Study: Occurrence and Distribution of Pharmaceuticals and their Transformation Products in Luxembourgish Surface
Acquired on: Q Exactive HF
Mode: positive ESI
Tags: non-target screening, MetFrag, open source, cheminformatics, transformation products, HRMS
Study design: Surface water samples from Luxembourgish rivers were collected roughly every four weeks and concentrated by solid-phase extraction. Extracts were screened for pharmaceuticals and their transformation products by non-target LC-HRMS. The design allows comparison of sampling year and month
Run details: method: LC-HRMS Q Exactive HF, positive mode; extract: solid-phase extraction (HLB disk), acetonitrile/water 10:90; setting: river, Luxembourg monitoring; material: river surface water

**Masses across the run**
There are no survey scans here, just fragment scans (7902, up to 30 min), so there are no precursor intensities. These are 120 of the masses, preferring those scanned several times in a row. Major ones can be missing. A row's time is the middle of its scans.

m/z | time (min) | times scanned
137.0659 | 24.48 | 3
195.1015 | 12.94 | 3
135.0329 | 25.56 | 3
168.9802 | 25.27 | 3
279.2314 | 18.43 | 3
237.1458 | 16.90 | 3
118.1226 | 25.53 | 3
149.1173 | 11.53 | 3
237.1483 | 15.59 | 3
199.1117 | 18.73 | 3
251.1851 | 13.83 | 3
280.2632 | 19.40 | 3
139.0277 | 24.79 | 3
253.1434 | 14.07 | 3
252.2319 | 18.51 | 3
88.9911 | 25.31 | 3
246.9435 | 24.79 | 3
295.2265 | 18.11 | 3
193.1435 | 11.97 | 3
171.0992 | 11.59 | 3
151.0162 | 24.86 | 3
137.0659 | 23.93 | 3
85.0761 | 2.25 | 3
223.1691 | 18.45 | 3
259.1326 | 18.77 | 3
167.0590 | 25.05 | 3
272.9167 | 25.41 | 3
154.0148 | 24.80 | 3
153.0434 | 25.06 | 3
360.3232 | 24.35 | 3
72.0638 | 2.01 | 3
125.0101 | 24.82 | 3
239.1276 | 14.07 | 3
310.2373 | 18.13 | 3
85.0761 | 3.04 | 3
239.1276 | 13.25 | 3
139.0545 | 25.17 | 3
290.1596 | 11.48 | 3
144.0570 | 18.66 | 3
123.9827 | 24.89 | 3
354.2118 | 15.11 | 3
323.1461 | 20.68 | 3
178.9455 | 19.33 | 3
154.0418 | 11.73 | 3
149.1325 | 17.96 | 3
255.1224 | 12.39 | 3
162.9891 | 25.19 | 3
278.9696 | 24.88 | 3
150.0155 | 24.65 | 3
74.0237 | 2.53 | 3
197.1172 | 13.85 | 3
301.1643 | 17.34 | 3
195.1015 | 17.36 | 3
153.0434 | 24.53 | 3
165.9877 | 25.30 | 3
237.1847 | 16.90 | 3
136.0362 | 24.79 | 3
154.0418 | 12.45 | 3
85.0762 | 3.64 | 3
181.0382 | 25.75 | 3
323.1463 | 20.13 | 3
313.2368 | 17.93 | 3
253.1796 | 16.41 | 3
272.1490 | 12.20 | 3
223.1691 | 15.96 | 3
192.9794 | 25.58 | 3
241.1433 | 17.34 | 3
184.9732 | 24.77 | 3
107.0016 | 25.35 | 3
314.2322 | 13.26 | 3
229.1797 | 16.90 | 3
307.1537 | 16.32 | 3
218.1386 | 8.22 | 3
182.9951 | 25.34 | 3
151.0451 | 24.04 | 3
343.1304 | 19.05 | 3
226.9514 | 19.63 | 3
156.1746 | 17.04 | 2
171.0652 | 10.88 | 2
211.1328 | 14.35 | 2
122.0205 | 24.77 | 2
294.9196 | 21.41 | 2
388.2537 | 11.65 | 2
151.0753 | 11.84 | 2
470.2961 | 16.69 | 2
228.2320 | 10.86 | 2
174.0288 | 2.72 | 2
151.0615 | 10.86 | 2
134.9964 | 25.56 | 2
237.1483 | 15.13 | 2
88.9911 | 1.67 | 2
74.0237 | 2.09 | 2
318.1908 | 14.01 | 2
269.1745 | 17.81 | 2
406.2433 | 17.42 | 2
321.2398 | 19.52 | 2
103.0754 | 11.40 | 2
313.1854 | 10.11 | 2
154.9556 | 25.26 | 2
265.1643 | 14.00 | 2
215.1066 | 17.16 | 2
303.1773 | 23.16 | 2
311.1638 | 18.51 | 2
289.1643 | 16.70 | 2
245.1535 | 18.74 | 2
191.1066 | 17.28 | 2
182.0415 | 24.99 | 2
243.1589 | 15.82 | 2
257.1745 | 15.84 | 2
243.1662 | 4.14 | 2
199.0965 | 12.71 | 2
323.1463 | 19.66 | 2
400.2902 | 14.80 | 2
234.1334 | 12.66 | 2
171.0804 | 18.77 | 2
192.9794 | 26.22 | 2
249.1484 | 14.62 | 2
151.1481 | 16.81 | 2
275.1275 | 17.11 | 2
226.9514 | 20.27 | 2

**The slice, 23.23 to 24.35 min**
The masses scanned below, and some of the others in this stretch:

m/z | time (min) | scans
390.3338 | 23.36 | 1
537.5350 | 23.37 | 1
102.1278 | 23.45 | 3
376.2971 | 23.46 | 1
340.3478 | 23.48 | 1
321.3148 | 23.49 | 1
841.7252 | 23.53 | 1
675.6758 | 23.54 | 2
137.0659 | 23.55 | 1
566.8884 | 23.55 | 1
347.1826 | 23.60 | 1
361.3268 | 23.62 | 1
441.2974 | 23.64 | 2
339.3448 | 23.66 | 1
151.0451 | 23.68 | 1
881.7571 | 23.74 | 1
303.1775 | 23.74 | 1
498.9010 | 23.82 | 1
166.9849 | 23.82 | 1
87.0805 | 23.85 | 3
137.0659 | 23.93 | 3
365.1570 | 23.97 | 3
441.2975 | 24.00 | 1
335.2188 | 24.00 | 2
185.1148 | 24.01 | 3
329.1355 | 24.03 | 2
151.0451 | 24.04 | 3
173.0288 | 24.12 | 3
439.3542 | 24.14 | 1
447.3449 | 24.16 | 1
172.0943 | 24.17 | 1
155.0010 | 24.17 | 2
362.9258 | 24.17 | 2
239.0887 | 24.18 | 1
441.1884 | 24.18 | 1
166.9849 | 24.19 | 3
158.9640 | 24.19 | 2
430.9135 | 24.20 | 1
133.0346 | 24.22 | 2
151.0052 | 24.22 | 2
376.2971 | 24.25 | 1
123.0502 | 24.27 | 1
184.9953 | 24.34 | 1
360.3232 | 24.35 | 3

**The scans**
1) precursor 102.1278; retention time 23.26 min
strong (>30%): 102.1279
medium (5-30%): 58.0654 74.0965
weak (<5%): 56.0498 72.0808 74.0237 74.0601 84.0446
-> Ion C6H16N+, likely [M+H]+ of C6H15N; structure open. (p = 0.96).
Possible structures for C6H15N [M+H]+ (probability): Triethylamine, CCN(CC)CC (0.55); hexylamine, CCCCCCN (0.04); something else (0.41)
Fragment ions: 58.0654: C3H8N+ (C3H8 lost); 72.0808: C4H10N+ (C2H6 lost); 74.0965: C4H12N+ (C2H4 lost); 102.1279: C6H16N+ (precursor)

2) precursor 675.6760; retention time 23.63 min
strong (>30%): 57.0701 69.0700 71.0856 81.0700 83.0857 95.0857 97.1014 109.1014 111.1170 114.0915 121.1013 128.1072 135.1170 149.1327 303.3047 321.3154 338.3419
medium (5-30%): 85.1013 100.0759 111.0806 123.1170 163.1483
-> Ion formula C44H87N2O2+; adduct and structure open. (p = 0.99).
Fragment ions: 57.0701: C4H9+; 69.0700: C5H9+; 71.0856: C5H11+; 81.0700: C6H9+; 83.0857: C6H11+; 85.1013: C6H13+; 95.0857: C7H11+; 97.1014: C7H13+; 100.0759: C5H10NO+; 109.1014: C8H13+; 111.0806: C7H11O+; 111.1170: C8H15+; 114.0915: C6H12NO+; 121.1013: C9H13+; 123.1170: C9H15+; 128.1072: C7H14NO+; 135.1170: C10H15+; 149.1327: C11H17+; 163.1483: C12H19+; 303.3047: C22H39+; 321.3154: C22H41O+; 338.3419: C22H44NO+

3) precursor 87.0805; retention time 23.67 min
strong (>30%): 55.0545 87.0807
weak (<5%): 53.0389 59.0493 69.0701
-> Ion C5H11O+, likely [M+H]+ of C5H10O; structure open. (p = 1.00). Class: Organooxygen compounds.
Possible structures for C5H10O [M+H]+ (probability): Pentanal, CCCCC=O (0.06); 2-Pentanone, CCCC(C)=O (0.05); Isovaleraldehyde, CC(C)CC=O (0.05); something else (0.84)
Fragment ions: 55.0545: C4H7+ (CH4O lost); 59.0493: C3H7O+ (C2H4 lost); 87.0807: C5H11O+ (precursor)

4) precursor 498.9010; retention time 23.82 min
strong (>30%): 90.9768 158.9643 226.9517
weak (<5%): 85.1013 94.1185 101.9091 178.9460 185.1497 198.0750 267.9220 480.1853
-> Reads as salt cluster ion. (p = 0.96)

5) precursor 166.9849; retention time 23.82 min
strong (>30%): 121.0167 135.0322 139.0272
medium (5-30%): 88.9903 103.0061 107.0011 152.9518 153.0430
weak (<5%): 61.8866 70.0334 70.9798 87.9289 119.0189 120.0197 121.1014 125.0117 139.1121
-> Reads as inorganic or metal-containing ion. This scan alone may not settle the call. (p = 0.78)

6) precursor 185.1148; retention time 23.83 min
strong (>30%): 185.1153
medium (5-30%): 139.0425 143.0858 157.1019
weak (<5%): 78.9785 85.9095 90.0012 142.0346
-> Ion formula probably C8H18NaO3+. This scan alone may not settle the call.

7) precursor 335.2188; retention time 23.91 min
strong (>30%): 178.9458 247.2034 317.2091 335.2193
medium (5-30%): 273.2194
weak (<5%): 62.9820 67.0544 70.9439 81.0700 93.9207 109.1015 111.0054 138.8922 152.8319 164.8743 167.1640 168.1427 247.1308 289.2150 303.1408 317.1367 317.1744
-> Ion C18H32NaO4+, likely [M+Na]+ of C18H32O4; structure open. (p = 0.84).
Fragment ions: 67.0544: C5H7+; 81.0700: C6H9+; 109.1015: C8H13+; 111.0054: C3H4NaO3+; 247.1308: C13H20NaO3+ (C5H12O lost); 247.2034: C15H28NaO+ (C3H4O3 lost); 273.2194: C17H30NaO+ (CH2O3 lost); 289.2150: C17H30NaO2+ (CH2O2 lost); 317.2091: C18H30NaO3+ (H2O lost); 335.2193: C18H32NaO4+ (precursor)

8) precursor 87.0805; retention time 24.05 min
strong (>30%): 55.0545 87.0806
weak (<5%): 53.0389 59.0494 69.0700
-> Ion C5H11O+, likely [M+H]+ of C5H10O; structure open. (p = 1.00). Class: Organooxygen compounds.
Possible structures for C5H10O [M+H]+ (probability): Pentanal, CCCCC=O (0.06); 2-Pentanone, CCCC(C)=O (0.05); Isovaleraldehyde, CC(C)CC=O (0.05); something else (0.84)
Fragment ions: 55.0545: C4H7+ (CH4O lost); 59.0494: C3H7O+ (C2H4 lost); 69.0700: C5H9+ (H2O lost); 87.0806: C5H11O+ (precursor)

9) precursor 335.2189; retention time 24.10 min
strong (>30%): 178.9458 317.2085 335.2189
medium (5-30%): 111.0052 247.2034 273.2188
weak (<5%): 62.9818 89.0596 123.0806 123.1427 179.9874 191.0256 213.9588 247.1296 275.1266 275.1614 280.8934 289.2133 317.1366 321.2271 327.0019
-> Ion C18H32NaO4+, likely [M+Na]+ of C18H32O4; structure open. (p = 0.84).
Fragment ions: 111.0052: C3H4NaO3+; 123.0806: C8H11O+; 247.1296: C13H20NaO3+ (C5H12O lost); 247.2034: C15H28NaO+ (C3H4O3 lost); 273.2188: C17H30NaO+ (CH2O3 lost); 275.1614: C15H24NaO3+ (C3H8O lost); 289.2133: C17H30NaO2+ (CH2O2 lost); 317.2085: C18H30NaO3+ (H2O lost); 335.2189: C18H32NaO4+ (precursor)

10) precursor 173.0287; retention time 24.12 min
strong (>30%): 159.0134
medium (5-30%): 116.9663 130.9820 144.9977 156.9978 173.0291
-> Reads as magnesium adduct ion (MgC4H6N4ONa+). This scan alone may not settle the call. (p = 0.82)

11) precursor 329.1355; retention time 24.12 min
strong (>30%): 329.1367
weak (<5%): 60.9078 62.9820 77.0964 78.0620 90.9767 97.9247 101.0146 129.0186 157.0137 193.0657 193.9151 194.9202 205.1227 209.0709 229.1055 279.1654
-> Ion formula probably C17H22NaO5+. This scan alone may not settle the call.

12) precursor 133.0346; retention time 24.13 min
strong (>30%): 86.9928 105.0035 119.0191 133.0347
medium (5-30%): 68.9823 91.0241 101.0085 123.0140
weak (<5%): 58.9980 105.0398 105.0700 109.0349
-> Reads as magnesium adduct ion (MgC3H9O4+). (p = 0.97)

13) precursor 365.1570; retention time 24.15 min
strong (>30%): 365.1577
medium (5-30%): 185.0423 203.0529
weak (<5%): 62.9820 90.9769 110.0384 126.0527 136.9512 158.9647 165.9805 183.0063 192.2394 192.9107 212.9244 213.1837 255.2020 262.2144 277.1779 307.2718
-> Ion C17H26NaO7+, likely [M+Na]+ of C17H26O7; structure open.

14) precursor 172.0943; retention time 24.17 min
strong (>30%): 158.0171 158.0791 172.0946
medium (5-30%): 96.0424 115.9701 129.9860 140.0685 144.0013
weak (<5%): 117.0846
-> Reads as magnesium adduct ion (MgC7H16O3+). (p = 0.76)

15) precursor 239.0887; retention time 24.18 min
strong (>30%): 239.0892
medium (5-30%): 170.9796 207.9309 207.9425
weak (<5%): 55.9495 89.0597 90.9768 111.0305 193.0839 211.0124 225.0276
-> Mass differences fit CH2O2 to 193.0839. Small ions: 89.0597 C4H9O2+. Often a marker: 89.0597 (polyethylene glycol unit); isomers are possible.

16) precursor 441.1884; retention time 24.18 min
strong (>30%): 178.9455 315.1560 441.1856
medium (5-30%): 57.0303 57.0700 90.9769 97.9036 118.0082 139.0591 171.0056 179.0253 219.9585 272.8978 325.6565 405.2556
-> Ion formula probably C23H30NaO7+.

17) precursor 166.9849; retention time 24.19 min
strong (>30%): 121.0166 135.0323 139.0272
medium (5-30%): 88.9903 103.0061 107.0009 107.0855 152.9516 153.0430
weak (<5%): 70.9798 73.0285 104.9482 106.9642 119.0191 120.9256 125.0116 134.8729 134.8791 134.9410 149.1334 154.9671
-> Reads as inorganic or metal-containing ion. This scan alone may not settle the call. (p = 0.78)

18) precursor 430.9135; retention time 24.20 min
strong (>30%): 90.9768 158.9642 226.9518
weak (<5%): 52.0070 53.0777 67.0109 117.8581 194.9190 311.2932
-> Reads as salt cluster ion. (p = 0.84)

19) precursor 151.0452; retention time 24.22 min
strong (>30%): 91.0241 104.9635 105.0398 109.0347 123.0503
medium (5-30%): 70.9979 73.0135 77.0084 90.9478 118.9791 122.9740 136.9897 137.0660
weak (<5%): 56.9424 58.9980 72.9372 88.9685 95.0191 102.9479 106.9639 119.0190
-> Mass differences fit CO to 123.0503, C2H2O to 109.0347, CH2O2 to 105.0398, C2H4O2 to 91.0241.

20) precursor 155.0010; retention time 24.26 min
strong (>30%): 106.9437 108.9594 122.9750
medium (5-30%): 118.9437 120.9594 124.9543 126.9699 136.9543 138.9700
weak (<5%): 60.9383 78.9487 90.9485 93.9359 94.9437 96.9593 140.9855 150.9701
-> Mass differences fit CH4O to 122.9750, C2H6O to 108.9594.

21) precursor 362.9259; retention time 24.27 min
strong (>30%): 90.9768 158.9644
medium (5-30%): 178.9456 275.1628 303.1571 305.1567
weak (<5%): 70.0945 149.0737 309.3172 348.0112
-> Reads as salt cluster ion. This scan alone may not settle the call. (p = 0.92)

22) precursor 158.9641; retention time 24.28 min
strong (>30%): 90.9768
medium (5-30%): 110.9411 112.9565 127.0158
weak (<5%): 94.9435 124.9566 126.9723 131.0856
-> Reads as salt cluster ion. (p = 0.80)

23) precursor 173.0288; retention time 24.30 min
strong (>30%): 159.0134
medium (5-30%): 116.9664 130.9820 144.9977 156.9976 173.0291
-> Reads as magnesium adduct ion (MgC4H6N4ONa+). This scan alone may not settle the call. (p = 0.82)

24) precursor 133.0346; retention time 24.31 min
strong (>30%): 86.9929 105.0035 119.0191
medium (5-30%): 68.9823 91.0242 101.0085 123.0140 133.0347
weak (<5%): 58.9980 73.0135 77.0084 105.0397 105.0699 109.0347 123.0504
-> Reads as magnesium adduct ion (MgC3H9O4+). (p = 0.97)

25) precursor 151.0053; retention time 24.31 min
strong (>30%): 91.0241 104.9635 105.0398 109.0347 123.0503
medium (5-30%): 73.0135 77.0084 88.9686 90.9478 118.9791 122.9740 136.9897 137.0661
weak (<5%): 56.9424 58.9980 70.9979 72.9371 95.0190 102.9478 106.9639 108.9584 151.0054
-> Reads as iron adduct ion (FeC3H11O3+). This scan alone may not settle the call. (p = 0.95)

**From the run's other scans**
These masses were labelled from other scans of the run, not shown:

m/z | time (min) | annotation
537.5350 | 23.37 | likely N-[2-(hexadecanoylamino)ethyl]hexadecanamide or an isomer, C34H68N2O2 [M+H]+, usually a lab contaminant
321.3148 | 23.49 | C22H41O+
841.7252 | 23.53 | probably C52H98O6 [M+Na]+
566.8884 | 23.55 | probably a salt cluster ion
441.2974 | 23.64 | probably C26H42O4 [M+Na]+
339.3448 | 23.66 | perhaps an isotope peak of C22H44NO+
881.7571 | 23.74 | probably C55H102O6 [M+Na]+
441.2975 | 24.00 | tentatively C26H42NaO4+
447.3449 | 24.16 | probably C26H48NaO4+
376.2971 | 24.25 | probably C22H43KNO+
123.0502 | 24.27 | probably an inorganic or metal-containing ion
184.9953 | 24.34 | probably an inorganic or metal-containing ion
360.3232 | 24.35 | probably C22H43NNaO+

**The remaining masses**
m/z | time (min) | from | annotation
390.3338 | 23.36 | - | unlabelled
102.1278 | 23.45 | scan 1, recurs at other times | probably C6H15N [M+H]+ (perhaps background, or a peak's tail)
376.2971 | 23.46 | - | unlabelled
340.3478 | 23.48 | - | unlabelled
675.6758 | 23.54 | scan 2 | C44H87N2O2+
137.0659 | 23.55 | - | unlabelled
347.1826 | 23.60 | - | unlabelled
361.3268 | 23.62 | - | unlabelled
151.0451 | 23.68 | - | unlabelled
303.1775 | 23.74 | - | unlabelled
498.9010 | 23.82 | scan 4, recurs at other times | probably a salt cluster ion (perhaps background, or a peak's tail)
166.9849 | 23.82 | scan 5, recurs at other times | probably an inorganic or metal-containing ion (perhaps background, or a peak's tail)
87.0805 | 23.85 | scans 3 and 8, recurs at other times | probably C5H10O [M+H]+ (perhaps background, or a peak's tail)
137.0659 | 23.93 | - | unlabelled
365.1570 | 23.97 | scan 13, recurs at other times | probably C17H26O7 [M+Na]+ (perhaps background, or a peak's tail)
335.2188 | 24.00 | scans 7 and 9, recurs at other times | probably C18H32O4 [M+Na]+ (perhaps background, or a peak's tail)
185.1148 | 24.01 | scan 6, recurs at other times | tentatively C8H18NaO3+ (perhaps background, or a peak's tail)
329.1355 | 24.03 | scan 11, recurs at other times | tentatively C17H22NaO5+ (perhaps background, or a peak's tail)
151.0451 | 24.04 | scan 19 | unlabelled
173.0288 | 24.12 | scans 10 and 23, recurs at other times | probably a magnesium adduct ion (perhaps background, or a peak's tail)
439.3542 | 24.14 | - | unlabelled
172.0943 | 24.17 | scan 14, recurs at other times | probably a magnesium adduct ion (perhaps background, or a peak's tail)
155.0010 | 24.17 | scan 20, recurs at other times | unlabelled (perhaps background, or a peak's tail)
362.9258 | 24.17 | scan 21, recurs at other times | probably a salt cluster ion (perhaps background, or a peak's tail)
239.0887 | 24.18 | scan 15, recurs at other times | unlabelled (perhaps background, or a peak's tail)
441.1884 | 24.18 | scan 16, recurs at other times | tentatively C23H30NaO7+ (perhaps background, or a peak's tail)
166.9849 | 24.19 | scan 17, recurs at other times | probably an inorganic or metal-containing ion (perhaps background, or a peak's tail)
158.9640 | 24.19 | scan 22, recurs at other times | probably a salt cluster ion (perhaps background, or a peak's tail)
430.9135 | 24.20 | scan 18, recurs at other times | probably a salt cluster ion (perhaps background, or a peak's tail)
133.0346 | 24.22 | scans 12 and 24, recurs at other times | probably a magnesium adduct ion (perhaps background, or a peak's tail)
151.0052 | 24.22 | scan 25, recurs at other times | probably an iron adduct ion (perhaps background, or a peak's tail)